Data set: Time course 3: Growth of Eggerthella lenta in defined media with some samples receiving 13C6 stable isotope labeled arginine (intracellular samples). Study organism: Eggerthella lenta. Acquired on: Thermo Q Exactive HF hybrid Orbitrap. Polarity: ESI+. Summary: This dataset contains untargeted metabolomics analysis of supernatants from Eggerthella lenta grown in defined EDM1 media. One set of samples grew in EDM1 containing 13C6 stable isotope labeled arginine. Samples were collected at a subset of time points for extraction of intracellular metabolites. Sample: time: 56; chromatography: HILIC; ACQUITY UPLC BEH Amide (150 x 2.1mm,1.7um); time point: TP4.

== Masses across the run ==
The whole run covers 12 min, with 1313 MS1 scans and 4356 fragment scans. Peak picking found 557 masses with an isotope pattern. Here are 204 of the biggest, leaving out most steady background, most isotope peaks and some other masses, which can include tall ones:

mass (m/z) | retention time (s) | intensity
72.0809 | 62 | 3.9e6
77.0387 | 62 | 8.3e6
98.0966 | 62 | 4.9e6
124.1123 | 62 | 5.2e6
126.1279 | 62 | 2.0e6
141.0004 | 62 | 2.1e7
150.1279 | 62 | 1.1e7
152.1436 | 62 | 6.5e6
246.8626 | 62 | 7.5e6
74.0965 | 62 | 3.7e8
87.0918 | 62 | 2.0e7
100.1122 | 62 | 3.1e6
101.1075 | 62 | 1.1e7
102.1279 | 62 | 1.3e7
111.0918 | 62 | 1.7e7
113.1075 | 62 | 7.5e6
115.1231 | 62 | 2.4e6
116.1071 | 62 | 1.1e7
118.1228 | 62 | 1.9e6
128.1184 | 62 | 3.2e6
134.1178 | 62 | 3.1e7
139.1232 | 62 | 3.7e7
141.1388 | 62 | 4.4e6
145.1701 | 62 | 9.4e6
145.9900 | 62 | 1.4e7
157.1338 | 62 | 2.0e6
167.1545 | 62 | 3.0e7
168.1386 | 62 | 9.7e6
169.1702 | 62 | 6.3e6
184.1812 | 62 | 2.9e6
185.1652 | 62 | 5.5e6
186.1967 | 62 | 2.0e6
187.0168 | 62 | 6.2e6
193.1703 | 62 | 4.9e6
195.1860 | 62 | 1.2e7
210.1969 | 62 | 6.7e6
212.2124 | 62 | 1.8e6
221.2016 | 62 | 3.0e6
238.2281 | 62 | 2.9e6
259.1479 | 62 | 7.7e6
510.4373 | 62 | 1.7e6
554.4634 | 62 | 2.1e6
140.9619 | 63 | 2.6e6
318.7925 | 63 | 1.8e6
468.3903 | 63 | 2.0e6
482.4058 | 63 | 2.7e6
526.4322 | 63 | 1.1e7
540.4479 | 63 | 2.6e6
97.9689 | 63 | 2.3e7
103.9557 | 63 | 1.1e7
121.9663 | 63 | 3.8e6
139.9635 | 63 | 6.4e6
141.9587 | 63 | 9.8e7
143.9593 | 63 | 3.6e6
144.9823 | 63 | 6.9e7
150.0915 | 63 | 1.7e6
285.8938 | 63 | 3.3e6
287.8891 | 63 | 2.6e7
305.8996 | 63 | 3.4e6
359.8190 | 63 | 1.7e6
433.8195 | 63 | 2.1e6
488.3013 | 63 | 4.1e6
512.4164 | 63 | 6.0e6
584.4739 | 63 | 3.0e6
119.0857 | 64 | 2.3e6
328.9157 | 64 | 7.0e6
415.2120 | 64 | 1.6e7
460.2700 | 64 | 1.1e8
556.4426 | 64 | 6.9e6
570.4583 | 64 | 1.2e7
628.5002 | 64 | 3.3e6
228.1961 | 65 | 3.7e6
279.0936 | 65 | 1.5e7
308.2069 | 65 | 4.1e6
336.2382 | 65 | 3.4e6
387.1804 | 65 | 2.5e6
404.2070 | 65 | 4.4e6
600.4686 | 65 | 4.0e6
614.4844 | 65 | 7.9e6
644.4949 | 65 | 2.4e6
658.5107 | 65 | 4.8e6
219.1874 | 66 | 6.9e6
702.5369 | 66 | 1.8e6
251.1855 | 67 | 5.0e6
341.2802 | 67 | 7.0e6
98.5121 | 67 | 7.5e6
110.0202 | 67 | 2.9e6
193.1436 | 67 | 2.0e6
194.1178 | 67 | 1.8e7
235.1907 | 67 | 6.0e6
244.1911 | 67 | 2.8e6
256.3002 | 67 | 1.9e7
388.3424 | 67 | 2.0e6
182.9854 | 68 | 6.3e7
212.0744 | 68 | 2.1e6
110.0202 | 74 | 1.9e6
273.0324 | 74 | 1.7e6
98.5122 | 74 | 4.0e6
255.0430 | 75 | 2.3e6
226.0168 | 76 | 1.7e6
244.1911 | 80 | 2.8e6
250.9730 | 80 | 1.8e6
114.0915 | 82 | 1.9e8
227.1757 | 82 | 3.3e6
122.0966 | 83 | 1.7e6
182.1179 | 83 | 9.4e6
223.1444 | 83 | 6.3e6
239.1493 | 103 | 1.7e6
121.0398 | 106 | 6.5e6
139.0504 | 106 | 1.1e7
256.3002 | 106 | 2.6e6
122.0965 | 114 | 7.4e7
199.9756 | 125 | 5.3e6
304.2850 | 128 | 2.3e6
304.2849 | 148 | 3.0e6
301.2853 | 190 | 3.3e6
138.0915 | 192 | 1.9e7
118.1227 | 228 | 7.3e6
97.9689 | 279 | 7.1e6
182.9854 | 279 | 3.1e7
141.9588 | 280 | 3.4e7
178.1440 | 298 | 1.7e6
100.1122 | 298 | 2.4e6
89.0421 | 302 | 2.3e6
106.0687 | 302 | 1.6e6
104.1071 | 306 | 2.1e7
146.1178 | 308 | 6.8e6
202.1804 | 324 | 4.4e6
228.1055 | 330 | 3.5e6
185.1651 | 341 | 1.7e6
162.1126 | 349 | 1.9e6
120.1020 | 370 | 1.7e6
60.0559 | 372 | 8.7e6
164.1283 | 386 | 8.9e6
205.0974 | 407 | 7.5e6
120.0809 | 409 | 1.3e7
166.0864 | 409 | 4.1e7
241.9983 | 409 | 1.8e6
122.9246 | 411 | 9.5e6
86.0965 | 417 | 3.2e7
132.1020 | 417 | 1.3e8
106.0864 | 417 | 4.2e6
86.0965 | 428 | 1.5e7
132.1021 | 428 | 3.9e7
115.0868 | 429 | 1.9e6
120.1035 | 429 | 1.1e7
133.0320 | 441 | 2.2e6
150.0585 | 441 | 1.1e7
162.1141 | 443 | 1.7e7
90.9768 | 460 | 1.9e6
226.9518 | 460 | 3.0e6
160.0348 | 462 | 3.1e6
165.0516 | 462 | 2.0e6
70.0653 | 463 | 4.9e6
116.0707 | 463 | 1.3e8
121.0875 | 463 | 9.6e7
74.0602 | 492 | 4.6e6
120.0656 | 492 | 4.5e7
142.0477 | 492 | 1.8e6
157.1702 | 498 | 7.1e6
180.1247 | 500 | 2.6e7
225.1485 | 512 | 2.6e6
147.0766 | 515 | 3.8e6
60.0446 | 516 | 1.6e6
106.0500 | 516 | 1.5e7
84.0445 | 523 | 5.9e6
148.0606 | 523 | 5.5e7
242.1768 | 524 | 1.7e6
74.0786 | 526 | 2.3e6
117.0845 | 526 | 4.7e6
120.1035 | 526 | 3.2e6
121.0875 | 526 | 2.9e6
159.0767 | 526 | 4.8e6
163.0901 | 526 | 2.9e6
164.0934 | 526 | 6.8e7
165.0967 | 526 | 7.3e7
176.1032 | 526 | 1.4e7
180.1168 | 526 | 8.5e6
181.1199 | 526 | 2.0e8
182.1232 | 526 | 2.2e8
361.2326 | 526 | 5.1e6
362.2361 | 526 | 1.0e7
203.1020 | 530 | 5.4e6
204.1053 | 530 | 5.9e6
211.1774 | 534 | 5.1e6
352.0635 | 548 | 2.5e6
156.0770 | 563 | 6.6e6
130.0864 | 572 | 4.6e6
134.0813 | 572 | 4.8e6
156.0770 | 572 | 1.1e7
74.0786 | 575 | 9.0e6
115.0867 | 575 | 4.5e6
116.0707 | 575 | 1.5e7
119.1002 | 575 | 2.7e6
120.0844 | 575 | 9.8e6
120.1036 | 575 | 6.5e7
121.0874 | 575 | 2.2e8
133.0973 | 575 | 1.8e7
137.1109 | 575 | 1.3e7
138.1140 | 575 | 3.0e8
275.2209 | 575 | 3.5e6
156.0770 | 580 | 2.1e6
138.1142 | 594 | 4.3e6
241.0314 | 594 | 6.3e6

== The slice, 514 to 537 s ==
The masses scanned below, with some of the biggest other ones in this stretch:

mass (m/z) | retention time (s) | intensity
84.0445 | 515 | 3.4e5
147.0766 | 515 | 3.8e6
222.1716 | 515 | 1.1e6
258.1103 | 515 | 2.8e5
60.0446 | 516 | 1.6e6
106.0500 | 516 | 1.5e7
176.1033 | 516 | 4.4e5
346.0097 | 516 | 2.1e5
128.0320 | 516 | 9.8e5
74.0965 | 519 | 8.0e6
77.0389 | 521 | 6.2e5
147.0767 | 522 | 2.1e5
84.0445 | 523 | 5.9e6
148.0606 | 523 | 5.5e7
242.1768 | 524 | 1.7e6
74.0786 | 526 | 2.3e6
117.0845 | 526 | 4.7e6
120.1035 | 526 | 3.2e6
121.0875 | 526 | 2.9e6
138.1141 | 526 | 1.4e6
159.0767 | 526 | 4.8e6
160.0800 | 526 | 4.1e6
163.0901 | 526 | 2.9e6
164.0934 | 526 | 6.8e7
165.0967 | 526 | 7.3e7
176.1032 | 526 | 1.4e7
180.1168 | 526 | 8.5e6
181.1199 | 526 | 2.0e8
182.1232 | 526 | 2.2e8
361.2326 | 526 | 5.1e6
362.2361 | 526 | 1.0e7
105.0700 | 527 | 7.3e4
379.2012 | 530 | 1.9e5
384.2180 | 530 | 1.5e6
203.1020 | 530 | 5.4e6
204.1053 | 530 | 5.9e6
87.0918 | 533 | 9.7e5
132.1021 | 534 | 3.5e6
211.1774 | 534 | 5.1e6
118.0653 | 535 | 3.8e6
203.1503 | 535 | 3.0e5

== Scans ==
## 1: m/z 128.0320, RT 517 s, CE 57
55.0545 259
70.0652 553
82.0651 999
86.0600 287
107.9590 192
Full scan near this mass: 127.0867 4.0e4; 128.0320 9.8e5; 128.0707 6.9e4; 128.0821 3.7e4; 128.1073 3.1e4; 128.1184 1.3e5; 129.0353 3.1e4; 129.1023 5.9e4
Ion formula probably C3H7NNaO3+. Some main peaks are unassigned, so the spectrum may be mixed.

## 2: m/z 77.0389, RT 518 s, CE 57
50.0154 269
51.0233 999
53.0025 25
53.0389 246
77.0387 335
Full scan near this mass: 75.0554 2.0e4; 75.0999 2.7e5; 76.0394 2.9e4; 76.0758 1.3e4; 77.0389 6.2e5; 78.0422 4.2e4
Ion formula probably C6H5+. May be an in-source fragment. Confidence 0.67.
Peak formulas, by exact mass:
  50.0154 C4H2+•
  51.0233 C4H3+
  77.0387 C6H5+ (precursor)

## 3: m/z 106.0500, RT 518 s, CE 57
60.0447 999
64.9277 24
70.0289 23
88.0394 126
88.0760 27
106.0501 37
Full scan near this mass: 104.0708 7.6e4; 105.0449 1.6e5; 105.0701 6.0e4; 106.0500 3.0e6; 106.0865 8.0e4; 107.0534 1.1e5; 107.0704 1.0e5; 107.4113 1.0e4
The ion is C3H8NO3+. Confidence 1.00. Likely class: Carboxylic acids and derivatives.
Peak formulas, by exact mass:
  60.0447 C2H6NO+
  88.0394 C3H6NO2+
  106.0501 C3H8NO3+ (precursor)

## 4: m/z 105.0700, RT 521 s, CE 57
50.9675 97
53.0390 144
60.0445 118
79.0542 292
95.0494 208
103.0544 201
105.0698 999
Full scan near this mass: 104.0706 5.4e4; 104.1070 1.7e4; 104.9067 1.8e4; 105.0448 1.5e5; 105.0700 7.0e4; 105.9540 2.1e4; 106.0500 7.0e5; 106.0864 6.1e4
The ion is C8H9+. The spectrum may be mixed.

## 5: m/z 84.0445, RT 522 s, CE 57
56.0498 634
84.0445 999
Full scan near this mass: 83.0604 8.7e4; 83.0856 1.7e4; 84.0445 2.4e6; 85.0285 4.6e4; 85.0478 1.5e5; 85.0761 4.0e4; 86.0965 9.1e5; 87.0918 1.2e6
The ion is C4H6NO+. May be an in-source fragment. Confidence 0.98.
Peak formulas, by exact mass:
  56.0498 C3H6N+
  84.0445 C4H6NO+ (precursor)

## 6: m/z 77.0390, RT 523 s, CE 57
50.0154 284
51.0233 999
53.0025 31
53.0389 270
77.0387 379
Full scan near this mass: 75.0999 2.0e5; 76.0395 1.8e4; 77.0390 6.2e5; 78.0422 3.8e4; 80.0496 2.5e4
[M+H-H2O]+ of C6H6O; best candidate, uncertain: Phenol, Oc1ccccc1. Confidence 0.61.
Chance of each structure for C6H6O [M+H-H2O]+:
  Phenol, Oc1ccccc1 0.61
  not listed 0.39
Peak formulas, by exact mass:
  50.0154 C4H2+•
  51.0233 C4H3+
  77.0387 C6H5+ (precursor)

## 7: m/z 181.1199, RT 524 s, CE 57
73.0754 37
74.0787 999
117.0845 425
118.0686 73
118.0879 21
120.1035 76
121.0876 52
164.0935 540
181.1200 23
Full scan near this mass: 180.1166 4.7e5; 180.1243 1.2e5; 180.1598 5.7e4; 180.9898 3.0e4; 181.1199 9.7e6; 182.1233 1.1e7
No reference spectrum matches. No formula scored well. Neutral losses: NH3 to 164.0935. Fragments with one fitting formula: 164.0935 C7H10N5+.

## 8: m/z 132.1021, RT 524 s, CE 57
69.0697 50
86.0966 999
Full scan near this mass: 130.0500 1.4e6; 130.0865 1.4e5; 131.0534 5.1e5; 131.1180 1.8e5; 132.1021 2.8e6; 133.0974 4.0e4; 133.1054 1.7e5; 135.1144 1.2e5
[M+H]+ of C6H13NO2; a weak lead is Isoleucine, CCC(C)C(N)C(=O)O or something close to it. Confidence 0.53. Likely class: Carboxylic acids and derivatives.
Peak formulas, by exact mass:
  69.0697 C5H9+
  86.0966 C5H12N+

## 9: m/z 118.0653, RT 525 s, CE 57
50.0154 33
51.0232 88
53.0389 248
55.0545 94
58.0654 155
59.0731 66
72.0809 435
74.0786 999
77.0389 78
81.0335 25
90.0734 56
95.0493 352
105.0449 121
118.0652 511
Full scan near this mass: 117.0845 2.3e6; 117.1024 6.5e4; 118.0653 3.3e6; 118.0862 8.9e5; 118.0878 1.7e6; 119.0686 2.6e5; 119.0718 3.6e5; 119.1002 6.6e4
The ion is C8H8N+. A better scan would help confirm this.

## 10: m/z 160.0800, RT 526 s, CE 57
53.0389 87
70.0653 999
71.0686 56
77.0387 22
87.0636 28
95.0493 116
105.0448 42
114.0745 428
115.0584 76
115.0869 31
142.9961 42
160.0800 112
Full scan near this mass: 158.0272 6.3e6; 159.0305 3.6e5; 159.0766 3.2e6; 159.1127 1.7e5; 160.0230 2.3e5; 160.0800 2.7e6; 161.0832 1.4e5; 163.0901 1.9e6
Likely formula C6H10N2O3 ([M+H]+, ion C6H11N2O3+). Confidence 0.82. Likely class: Carboxylic acids and derivatives. The selected precursor is its M+1 isotope peak.

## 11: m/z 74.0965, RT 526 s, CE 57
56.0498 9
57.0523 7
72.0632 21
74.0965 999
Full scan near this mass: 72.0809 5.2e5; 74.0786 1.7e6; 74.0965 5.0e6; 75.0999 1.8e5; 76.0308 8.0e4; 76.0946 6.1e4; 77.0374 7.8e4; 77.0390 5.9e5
Ion formula probably C4H12N+. A better scan would help confirm this.

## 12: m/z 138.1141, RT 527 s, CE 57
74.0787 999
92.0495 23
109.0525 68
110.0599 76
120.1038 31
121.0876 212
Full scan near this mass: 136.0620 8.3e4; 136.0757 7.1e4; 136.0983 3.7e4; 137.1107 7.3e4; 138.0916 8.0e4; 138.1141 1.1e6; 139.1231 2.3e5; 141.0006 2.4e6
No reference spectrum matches. No formula scored well. Neutral losses: NH3 to 121.0876.

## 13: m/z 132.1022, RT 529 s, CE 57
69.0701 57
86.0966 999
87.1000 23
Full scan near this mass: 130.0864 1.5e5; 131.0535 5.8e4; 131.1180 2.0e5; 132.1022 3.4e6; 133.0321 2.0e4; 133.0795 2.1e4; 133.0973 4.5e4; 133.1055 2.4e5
Likely formula C6H13NO2 ([M+H]+, ion C6H14NO2+). Confidence 0.99. Likely class: Carboxylic acids and derivatives.
Chance of each structure for C6H13NO2 [M+H]+:
  Isoleucine, CCC(C)C(N)C(=O)O 0.42
  not listed 0.58
Peak formulas, by exact mass:
  69.0701 C5H9+
  86.0966 C5H12N+

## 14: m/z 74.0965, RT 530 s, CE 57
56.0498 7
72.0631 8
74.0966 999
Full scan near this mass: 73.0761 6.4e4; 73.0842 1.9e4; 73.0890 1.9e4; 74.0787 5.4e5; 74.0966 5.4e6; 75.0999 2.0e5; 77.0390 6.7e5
The ion is C4H12N+.

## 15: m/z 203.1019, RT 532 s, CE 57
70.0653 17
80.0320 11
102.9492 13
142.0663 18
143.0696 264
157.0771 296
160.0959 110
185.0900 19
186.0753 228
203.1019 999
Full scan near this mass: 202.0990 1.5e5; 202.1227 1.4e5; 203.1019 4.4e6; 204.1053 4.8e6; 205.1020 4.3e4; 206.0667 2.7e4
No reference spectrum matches. No formula scored well. Neutral losses: NH3 to 186.0753, HNCO to 160.0959. Fragments with one fitting formula: 70.0653 C4H8N+.

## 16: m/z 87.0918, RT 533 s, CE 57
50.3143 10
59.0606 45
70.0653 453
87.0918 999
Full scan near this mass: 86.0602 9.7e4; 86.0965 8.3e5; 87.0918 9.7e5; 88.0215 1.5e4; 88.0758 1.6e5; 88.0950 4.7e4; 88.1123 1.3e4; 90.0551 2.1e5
[M+H]+ of C4H10N2; best candidate, uncertain: Piperazine, C1CNCCN1. Confidence 0.69.
Chance of each structure for C4H10N2 [M+H]+:
  Piperazine, C1CNCCN1 0.69
  pyrrolidin-3-amine, NC1CCNC1 0.04
  not listed 0.27
Peak formulas, by exact mass:
  59.0606 C2H7N2+
  70.0653 C4H8N+
  87.0918 C4H11N2+ (precursor)

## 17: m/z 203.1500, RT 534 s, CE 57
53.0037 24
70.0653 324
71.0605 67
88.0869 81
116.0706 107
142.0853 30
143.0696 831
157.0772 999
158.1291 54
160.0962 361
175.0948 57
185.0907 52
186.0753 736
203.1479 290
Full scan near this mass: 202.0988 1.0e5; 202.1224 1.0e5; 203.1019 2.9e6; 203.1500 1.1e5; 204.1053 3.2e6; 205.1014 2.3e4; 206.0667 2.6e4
The ion is C8H19N4O2+. A better scan would help confirm this. The spectrum may be mixed.

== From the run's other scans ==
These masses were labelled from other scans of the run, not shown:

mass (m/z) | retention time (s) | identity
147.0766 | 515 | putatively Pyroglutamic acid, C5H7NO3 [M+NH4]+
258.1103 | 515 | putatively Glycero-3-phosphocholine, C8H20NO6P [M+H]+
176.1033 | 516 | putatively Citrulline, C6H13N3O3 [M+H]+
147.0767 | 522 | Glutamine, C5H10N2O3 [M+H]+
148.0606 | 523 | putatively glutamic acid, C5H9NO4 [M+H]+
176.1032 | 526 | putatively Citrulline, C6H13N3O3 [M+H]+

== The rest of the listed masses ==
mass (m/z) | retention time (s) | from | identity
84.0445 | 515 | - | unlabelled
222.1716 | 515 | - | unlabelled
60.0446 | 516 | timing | probably an in-source fragment of the molecule that gives 106.0500 (C3H8NO3+)
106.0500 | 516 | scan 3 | C3H8NO3+
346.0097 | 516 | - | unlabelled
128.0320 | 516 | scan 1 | tentatively C3H7NNaO3+ (the spectrum may be mixed)
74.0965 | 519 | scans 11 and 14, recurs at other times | tentatively C4H12N+ (perhaps background, or a peak's tail)
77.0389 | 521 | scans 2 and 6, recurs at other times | tentatively Phenol, C6H6O [M+H-H2O]+ (perhaps background, or a peak's tail)
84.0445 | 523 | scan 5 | C4H6NO+
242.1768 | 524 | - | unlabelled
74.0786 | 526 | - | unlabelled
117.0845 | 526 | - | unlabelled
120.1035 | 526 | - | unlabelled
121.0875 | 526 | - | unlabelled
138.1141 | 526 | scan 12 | unlabelled
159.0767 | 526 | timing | probably [M+H-NH3]+ of the molecule that gives 176.1032 (putatively Citrulline)
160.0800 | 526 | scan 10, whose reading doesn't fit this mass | unlabelled
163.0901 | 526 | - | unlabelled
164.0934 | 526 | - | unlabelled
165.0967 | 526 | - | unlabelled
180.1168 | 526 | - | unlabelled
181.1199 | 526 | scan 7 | unlabelled
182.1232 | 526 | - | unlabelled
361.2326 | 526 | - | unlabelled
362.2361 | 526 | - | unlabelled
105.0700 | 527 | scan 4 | probably C8H9+ (the spectrum may be mixed)
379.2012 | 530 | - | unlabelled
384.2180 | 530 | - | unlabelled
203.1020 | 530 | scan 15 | unlabelled
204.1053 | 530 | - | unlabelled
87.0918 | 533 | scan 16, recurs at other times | tentatively Piperazine, C4H10N2 [M+H]+ (perhaps background, or a peak's tail)
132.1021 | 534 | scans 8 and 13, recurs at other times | tentatively Isoleucine or an isomer, C6H13NO2 [M+H]+ (perhaps background, or a peak's tail)
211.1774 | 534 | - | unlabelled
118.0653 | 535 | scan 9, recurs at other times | probably C8H8N+ (perhaps background, or a peak's tail)
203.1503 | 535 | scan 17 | probably C8H19N4O2+ (the spectrum may be mixed)

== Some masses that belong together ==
- At 526 s, 2 masses probably come from one molecule, putatively Citrulline (C6H13N3O3): 176.1032 [M+H]+ and 159.0767 [M+H-NH3]+.